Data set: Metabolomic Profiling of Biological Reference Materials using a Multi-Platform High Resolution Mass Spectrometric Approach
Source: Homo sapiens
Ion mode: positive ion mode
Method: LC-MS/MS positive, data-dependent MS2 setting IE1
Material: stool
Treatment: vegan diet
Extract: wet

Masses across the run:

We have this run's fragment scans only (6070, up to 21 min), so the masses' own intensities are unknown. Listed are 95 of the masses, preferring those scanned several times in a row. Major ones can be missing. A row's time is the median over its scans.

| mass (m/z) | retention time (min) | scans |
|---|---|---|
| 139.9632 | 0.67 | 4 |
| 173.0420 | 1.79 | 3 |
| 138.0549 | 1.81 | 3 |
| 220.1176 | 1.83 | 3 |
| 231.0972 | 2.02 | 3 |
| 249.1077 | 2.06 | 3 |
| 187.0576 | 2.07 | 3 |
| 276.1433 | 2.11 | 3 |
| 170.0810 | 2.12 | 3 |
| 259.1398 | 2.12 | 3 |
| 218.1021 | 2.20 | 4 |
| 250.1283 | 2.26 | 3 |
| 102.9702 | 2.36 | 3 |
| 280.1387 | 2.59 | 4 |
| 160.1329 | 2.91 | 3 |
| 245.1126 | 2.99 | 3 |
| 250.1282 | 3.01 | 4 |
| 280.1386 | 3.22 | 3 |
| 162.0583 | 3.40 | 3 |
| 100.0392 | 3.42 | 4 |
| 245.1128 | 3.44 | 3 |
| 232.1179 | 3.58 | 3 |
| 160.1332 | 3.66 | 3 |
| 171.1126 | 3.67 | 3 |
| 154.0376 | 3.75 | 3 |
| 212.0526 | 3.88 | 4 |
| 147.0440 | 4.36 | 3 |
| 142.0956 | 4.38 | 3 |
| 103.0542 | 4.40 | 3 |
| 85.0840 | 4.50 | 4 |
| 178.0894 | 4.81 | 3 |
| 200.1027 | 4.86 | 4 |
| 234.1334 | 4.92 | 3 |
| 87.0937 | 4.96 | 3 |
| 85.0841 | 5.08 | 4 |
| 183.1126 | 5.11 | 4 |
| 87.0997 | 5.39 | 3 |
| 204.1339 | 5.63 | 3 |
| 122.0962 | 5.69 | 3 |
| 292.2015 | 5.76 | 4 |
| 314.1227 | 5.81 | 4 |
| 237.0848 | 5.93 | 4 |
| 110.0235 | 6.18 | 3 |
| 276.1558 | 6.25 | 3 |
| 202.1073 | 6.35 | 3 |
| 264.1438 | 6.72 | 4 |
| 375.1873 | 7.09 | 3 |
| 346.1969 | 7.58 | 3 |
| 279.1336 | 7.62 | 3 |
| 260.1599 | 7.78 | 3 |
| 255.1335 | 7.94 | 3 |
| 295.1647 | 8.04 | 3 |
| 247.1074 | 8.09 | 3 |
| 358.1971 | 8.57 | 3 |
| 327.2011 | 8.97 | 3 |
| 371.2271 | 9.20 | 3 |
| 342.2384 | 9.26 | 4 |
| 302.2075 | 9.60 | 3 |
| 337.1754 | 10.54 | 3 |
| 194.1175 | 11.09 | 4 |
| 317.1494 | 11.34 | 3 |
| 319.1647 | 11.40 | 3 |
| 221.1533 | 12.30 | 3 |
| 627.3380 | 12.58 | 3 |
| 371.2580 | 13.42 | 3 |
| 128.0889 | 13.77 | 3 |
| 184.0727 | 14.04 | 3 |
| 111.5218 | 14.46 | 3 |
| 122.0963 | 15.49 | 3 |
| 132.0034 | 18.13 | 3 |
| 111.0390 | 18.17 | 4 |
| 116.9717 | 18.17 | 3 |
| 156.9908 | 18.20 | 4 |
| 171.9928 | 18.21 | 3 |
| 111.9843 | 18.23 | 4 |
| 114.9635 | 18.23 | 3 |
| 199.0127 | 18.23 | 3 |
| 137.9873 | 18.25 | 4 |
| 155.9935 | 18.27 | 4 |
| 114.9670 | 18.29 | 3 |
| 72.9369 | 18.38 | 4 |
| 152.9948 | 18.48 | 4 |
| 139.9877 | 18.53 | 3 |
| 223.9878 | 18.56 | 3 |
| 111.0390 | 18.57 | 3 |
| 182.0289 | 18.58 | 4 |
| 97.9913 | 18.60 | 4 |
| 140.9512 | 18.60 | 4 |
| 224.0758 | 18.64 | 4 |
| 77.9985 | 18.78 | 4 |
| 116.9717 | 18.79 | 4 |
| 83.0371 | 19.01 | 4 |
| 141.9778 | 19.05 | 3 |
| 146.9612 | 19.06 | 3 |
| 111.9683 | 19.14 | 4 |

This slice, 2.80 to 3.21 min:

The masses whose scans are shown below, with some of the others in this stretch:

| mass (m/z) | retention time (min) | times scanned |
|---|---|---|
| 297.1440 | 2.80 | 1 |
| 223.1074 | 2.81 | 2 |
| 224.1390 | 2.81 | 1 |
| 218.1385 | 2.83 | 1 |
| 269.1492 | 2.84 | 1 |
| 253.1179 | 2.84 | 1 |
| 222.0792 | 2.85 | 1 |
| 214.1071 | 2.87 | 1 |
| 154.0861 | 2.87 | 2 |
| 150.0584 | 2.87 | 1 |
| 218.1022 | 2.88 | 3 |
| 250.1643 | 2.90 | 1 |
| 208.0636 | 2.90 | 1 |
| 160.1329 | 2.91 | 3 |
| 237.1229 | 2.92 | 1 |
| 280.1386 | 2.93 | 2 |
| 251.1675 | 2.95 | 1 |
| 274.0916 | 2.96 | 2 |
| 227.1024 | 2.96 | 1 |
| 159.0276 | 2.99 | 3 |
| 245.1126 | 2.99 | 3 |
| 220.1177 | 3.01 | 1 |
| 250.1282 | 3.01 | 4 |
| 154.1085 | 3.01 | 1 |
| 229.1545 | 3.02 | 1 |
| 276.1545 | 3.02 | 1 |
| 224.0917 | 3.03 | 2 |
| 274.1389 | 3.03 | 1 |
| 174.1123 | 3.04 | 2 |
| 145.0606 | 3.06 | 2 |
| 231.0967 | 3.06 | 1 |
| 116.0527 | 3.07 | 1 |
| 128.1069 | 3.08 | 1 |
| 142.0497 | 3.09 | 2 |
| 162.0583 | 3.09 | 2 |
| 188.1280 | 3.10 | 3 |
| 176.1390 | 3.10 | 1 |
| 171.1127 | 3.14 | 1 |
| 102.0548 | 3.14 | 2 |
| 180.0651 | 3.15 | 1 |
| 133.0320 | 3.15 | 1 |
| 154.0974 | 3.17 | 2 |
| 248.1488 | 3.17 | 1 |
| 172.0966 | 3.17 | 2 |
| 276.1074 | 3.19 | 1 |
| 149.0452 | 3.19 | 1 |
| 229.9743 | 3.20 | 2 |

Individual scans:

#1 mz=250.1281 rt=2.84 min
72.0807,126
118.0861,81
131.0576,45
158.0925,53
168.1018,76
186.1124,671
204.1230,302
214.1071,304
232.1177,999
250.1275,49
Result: C10H20NO6+; most likely C10H19NO6 as [M+H]+. No structure assigned. Estimated probability 0.98.
Ranked candidates for C10H19NO6 [M+H]+: CC(C)C(NCC1(O)OCC(O)C1O)C(=O)O (in silico), p=0.14 | CC(C)C(NCC(=O)C(O)C(O)CO)C(=O)O, p=0.13 | O=C(O)CCCCNCC1(O)OCC(O)C1O, p=0.04 | not listed, p=0.69
Peak formulas, by exact mass: 250.1275: precursor | 232.1177: C10H18NO5+ loss of H2O | 214.1071: C10H16NO4+ loss of 2 H2O | 204.1230: C9H18NO4+ loss of CH2O2 | 186.1124: C9H16NO3+ loss of CH2O2 + H2O | 168.1018: C9H14NO2+ | 118.0861: C5H12NO2+ | 72.0807: C4H10N+

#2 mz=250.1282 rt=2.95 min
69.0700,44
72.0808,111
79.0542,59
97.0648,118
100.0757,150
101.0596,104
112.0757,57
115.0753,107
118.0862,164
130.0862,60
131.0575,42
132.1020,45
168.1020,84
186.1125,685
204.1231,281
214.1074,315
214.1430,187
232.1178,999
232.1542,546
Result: C10H20NO6+; most likely C10H19NO6 as [M+H]+. No structure assigned. Estimated probability 0.94. Class: Carboxylic acids and derivatives.
Ranked candidates for C10H19NO6 [M+H]+: CC(C)C(NCC1(O)OCC(O)C1O)C(=O)O (in silico), p=0.14 | CC(C)C(NCC(=O)C(O)C(O)CO)C(=O)O, p=0.13 | O=C(O)CCCCNCC1(O)OCC(O)C1O, p=0.04 | not listed, p=0.69
Peak formulas, by exact mass: 232.1178: C10H18NO5+ loss of H2O | 214.1074: C10H16NO4+ loss of 2 H2O | 204.1231: C9H18NO4+ loss of CH2O2 | 186.1125: C9H16NO3+ loss of CH2O2 + H2O | 168.1020: C9H14NO2+ | 132.1020: C6H14NO2+ | 130.0862: C6H12NO2+ | 118.0862: C5H12NO2+ | 115.0753: C6H11O2+ | 112.0757: C6H10NO+ | 101.0596: C5H9O2+ | 100.0757: C5H10NO+ | 97.0648: C6H9O+ | 79.0542: C6H7+ | 72.0808: C4H10N+ | 69.0700: C5H9+

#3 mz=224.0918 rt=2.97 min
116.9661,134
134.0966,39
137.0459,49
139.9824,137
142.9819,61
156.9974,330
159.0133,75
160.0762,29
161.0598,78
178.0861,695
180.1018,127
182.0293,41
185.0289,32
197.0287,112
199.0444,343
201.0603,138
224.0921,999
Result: C11H14NO4+; most likely C11H13NO4 as [M+H]+. No structure assigned.

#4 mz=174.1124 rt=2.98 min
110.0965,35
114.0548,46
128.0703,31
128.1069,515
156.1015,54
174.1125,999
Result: C8H16NO3+; most likely C8H15NO3 as [M+H]+. No structure assigned. Estimated probability 0.72.
Ranked candidates for C8H15NO3 [M+H]+: 3-methyl-2-(2-oxopropylamino)butanoic acid, CC(=O)CNC(C(=O)O)C(C)C, p=0.14 | N-acetyl-l-leucine, CC(=O)NC(CC(C)C)C(=O)O, p=0.05 | not listed, p=0.81
Peak formulas, by exact mass: 174.1125: precursor | 156.1015: C8H14NO2+ loss of H2O | 128.1069: C7H14NO+ loss of CH2O2 | 128.0703: C6H10NO2+ loss of C2H6O | 114.0548: C5H8NO2+ loss of C3H8O | 110.0965: C7H12N+ loss of CH2O2 + H2O

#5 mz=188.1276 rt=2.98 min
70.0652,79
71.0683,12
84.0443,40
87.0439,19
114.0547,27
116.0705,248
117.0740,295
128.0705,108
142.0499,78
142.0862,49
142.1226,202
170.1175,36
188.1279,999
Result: C9H18NO3+; most likely C9H17NO3 as [M+H]+. No structure assigned. Estimated probability 0.96. Class: Carboxylic acids and derivatives.
Ranked candidates for C9H17NO3 [M+H]+: 1-(2-hydroxybutyl)pyrrolidine-2-carboxylic acid, CCC(O)CN1CCCC1C(=O)O, p=0.32 | 1-(3-hydroxybutan-2-yl)pyrrolidine-2-carboxylic acid, CC(O)C(C)N1CCCC1C(=O)O, p=0.23 | 1-(3-hydroxybutyl)pyrrolidine-2-carboxylic acid, CC(O)CCN1CCCC1C(=O)O, p=0.05 | 1-(3-hydroxy-2-methylpropyl)pyrrolidine-2-carboxylic acid, CC(CO)CN1CCCC1C(=O)O, p=0.04 | not listed, p=0.36
Peak formulas, by exact mass: 188.1279: precursor | 170.1175: C9H16NO2+ loss of H2O | 142.1226: C8H16NO+ loss of CH2O2 | 142.0862: C7H12NO2+ loss of C2H6O | 128.0705: C6H10NO2+ loss of C3H8O | 116.0705: C5H10NO2+ loss of C4H8O | 114.0547: C5H8NO2+ loss of C4H10O | 87.0439: C4H7O2+ | 84.0443: C4H6NO+ | 70.0652: C4H8N+

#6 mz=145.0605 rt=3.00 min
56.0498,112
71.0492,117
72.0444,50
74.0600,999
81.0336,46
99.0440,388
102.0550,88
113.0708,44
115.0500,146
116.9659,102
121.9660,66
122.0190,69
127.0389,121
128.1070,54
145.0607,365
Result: C5H9N2O3+; most likely C5H8N2O3 as [M+H]+. No structure assigned. Estimated probability 0.82.
Peak formulas, by exact mass: 145.0607: precursor | 115.0500: C4H7N2O2+ loss of CH2O | 102.0550: C4H8NO2+ loss of HNCO | 74.0600: C3H8NO+ loss of C2HNO2 | 72.0444: C3H6NO+ loss of C2H3NO2 | 71.0492: C4H7O+ loss of CH2N2O2 | 56.0498: C3H6N+ loss of C2H3NO3

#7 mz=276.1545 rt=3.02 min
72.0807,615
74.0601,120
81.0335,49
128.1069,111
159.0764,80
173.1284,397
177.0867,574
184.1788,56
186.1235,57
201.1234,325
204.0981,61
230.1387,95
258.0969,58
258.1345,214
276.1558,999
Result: C11H22N3O5+; most likely C11H21N3O5 as [M+H]+. No structure assigned. Estimated probability 0.97. Class: Carboxylic acids and derivatives.
Ranked candidates for C11H21N3O5 [M+H]+: Val-Thr-Gly, CC(C)C(N)C(=O)NC(C(=O)NCC(=O)O)C(C)O, p=0.44 | not listed, p=0.56
Peak formulas, by exact mass: 276.1558: precursor | 204.0981: C7H14N3O4+ loss of C4H8O | 201.1234: C9H17N2O3+ loss of C2H5NO2 | 186.1235: C8H16N3O2+ loss of C3H6O3 | 177.0867: C6H13N2O4+ loss of C5H9NO | 173.1284: C8H17N2O2+ | 159.0764: C6H11N2O3+ | 128.1069: C7H14NO+ | 81.0335: C5H5O+ | 74.0601: C3H8NO+ | 72.0807: C4H10N+

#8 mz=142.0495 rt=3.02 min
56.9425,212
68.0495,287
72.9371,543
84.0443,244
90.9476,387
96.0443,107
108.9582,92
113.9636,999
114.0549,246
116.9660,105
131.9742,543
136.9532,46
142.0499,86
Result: The ion is C6H8NO3+. This ion alone may not settle the call. Much of the strong signal is not assigned to this ion.

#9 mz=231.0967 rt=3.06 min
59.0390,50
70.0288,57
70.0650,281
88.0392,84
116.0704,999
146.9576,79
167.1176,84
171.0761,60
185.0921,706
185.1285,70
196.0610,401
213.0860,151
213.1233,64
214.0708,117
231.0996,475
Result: C9H15N2O5+; most likely C9H14N2O5 as [M+H]+. No structure assigned. Estimated probability 0.98.
Ranked candidates for C9H14N2O5 [M+H]+: Aspartyl-proline, NC(CC(=O)O)C(=O)N1CCCC1C(=O)O, p=0.16 | NC(CC(=O)N1CCCC1C(=O)O)C(=O)O (in silico), p=0.11 | not listed, p=0.73
Peak formulas, by exact mass: 231.0996: precursor | 214.0708: C9H12NO5+ loss of NH3 | 213.0860: C9H13N2O4+ loss of H2O | 196.0610: C9H10NO4+ loss of H2O + NH3 | 185.0921: C8H13N2O3+ loss of CH2O2 | 171.0761: C7H11N2O3+ loss of C2H4O2 | 116.0704: C5H10NO2+ | 88.0392: C3H6NO2+ | 70.0650: C4H8N+ | 70.0288: C3H4NO+

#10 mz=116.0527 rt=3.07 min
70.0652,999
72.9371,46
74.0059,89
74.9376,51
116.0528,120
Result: The ion is C5H10NS+. Possibly formed in the source. Estimated probability 0.96.
Peak formulas, by exact mass: 116.0528: precursor | 74.0059: C2H4NS+ loss of C3H6 | 70.0652: C4H8N+ loss of CH2S

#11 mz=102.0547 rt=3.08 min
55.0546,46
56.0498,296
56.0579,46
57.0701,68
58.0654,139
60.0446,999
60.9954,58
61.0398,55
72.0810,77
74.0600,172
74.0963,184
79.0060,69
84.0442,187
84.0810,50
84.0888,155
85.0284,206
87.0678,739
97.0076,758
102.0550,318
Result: The ion is C4H8NO2+. Estimated probability 1.00.
Peak formulas, by exact mass: 102.0550: precursor | 85.0284: C4H5O2+ loss of NH3 | 84.0442: C4H6NO+ loss of H2O | 74.0600: C3H8NO+ loss of CO | 60.0446: C2H6NO+ loss of C2H2O | 58.0654: C3H8N+ loss of CO2 | 56.0498: C3H6N+ loss of CH2O2

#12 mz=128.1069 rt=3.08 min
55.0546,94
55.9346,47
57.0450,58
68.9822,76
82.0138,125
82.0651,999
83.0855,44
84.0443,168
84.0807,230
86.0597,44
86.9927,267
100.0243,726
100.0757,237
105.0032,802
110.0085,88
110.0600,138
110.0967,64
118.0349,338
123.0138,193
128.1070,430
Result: The ion is C7H14NO+.

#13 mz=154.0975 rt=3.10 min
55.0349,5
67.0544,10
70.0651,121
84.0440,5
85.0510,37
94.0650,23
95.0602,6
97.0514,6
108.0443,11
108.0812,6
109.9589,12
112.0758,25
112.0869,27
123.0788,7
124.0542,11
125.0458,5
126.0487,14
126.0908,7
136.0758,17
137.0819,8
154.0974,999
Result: The ion is C7H12N3O+. Estimated probability 0.98.
Ranked candidates for C7H11N3O [M+H]+: N-Acetylhistamine, CC(=O)NCCc1c[nH]cn1, p=0.09 | N=C1NC(=O)CC2CCCN12, p=0.09 | not listed, p=0.82
Peak formulas, by exact mass: 154.0974: precursor | 112.0869: C5H10N3+ loss of C2H2O | 112.0758: C6H10NO+ loss of CH2N2 | 108.0443: C6H6NO+ loss of CH6N2 | 95.0602: C5H7N2+ loss of C2H5NO | 94.0650: C6H8N+ loss of CH4N2O | 84.0440: C4H6NO+ loss of C3H6N2 | 70.0651: C4H8N+ loss of C3H4N2O | 67.0544: C5H7+ loss of C2H5N3O

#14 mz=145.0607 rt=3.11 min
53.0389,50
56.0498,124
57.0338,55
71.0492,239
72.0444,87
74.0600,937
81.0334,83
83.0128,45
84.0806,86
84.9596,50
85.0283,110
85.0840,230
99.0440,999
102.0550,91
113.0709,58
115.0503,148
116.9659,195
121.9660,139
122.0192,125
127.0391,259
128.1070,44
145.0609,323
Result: C5H9N2O3+; most likely C5H8N2O3 as [M+H]+. No structure assigned.

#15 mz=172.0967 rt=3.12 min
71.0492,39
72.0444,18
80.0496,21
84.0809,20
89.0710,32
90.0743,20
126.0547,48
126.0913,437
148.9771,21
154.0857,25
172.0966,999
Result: C8H14NO3+; most likely C8H13NO3 as [M+H]+. No structure assigned. Estimated probability 0.92.
Peak formulas, by exact mass: 172.0966: precursor | 154.0857: C8H12NO2+ loss of H2O | 126.0913: C7H12NO+ loss of CH2O2 | 126.0547: C6H8NO2+ loss of C2H6O | 84.0809: C5H10N+ loss of C3H4O3 | 80.0496: C5H6N+ loss of C3H8O3 | 72.0444: C3H6NO+ | 71.0492: C4H7O+

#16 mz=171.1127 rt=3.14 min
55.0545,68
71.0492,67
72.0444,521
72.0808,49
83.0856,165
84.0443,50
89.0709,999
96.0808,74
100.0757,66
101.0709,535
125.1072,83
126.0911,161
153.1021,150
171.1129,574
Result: The ion is C8H15N2O2+. Estimated probability 1.00.
Peak formulas, by exact mass: 171.1129: precursor | 153.1021: C8H13N2O+ loss of H2O | 126.0911: C7H12NO+ loss of CH3NO | 125.1072: C7H13N2+ loss of CH2O2 | 101.0709: C4H9N2O+ loss of C4H6O | 100.0757: C5H10NO+ loss of C3H5NO | 96.0808: C6H10N+ loss of C2H5NO2 | 89.0709: C3H9N2O+ loss of C5H6O | 84.0443: C4H6NO+ loss of C4H9NO | 83.0856: C6H11+ loss of C2H4N2O2 | 72.0808: C4H10N+ loss of C4H5NO2 | 72.0444: C3H6NO+ loss of C5H9NO | 71.0492: C4H7O+ | 55.0545: C4H7+

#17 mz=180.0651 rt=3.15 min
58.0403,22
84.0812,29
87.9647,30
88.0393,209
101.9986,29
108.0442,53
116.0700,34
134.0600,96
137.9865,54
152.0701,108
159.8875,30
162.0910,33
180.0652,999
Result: The ion is C9H10NO3+. Estimated probability 1.00.
Peak formulas, by exact mass: 180.0652: precursor | 152.0701: C8H10NO2+ loss of CO | 134.0600: C8H8NO+ loss of CH2O2 | 108.0442: C6H6NO+ loss of C3H4O2 | 88.0393: C3H6NO2+ loss of C6H4O

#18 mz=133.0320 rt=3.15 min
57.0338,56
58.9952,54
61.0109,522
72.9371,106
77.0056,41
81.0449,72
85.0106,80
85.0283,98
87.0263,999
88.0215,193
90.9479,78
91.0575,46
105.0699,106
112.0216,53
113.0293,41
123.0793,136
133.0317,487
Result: The ion is C5H9O2S+. Possibly formed in the source. Estimated probability 0.95.
Peak formulas, by exact mass: 133.0317: precursor | 87.0263: C4H7S+ loss of CH2O2 | 85.0283: C4H5O2+ loss of CH4S | 85.0106: C4H5S+ loss of CH4O2 | 77.0056: C2H5OS+ loss of C3H4O | 61.0109: C2H5S+ loss of C3H4O2 | 58.9952: C2H3S+ loss of C3H6O2 | 57.0338: C3H5O+ loss of C2H4OS

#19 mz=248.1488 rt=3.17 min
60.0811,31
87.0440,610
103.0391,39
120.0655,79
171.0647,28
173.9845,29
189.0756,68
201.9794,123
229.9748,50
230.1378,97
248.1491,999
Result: C11H22NO5+; most likely C11H21NO5 as [M+H]+. No structure assigned. Estimated probability 0.72.
Peak formulas, by exact mass: 248.1491: precursor | 230.1378: C11H20NO4+ loss of H2O | 189.0756: C8H13O5+ loss of C3H9N | 171.0647: C8H11O4+ | 120.0655: C4H10NO3+ | 103.0391: C4H7O3+ | 87.0440: C4H7O2+ | 60.0811: C3H10N+

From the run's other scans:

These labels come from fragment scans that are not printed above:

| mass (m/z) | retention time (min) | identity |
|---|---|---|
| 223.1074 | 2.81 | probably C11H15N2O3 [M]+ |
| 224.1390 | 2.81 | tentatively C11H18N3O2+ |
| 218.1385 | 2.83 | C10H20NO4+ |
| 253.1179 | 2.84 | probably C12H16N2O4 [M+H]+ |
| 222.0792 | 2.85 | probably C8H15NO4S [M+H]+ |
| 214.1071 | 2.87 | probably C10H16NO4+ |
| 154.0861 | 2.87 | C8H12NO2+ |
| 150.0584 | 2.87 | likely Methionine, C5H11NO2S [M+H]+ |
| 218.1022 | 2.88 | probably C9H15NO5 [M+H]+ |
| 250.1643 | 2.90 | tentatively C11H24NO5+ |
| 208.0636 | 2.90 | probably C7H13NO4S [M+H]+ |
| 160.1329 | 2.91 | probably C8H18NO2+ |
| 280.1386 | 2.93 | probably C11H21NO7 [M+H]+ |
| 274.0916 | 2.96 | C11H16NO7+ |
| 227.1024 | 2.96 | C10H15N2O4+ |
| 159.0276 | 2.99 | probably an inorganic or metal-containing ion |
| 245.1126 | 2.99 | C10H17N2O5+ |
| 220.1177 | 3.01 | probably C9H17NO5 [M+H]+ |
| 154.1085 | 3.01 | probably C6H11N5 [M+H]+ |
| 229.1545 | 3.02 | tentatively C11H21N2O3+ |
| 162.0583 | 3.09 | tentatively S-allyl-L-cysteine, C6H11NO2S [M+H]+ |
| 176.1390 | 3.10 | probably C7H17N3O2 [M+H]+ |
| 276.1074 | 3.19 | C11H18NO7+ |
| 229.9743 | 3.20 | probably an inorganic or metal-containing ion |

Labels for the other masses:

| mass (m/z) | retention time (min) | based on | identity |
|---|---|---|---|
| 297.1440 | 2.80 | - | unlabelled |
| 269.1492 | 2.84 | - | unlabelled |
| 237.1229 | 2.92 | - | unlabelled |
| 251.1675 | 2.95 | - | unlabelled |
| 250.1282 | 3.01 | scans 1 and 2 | probably C10H19NO6 [M+H]+ |
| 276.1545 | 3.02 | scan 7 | probably C11H21N3O5 [M+H]+ |
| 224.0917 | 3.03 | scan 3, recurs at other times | probably C11H13NO4 [M+H]+ (perhaps background, or a peak's tail) |
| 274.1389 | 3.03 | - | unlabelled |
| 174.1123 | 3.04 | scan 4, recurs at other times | probably C8H15NO3 [M+H]+ (perhaps background, or a peak's tail) |
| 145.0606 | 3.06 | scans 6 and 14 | probably C5H8N2O3 [M+H]+ |
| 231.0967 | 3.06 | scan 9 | probably C9H14N2O5 [M+H]+ |
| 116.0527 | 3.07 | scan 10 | C5H10NS+ |
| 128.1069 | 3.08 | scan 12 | probably C7H14NO+ |
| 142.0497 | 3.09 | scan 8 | probably C6H8NO3+ (the spectrum may be mixed) |
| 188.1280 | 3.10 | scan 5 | probably C9H17NO3 [M+H]+ |
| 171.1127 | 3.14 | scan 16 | C8H15N2O2+ |
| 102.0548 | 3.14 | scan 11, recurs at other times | C4H8NO2+ (perhaps background, or a peak's tail) |
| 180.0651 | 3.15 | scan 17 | C9H10NO3+ |
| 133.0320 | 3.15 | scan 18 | probably C5H9O2S+ |
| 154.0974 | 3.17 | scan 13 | C7H12N3O+ |
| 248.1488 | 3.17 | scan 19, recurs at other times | probably C11H21NO5 [M+H]+ (perhaps background, or a peak's tail) |
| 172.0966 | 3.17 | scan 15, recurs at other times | probably C8H13NO3 [M+H]+ (perhaps background, or a peak's tail) |
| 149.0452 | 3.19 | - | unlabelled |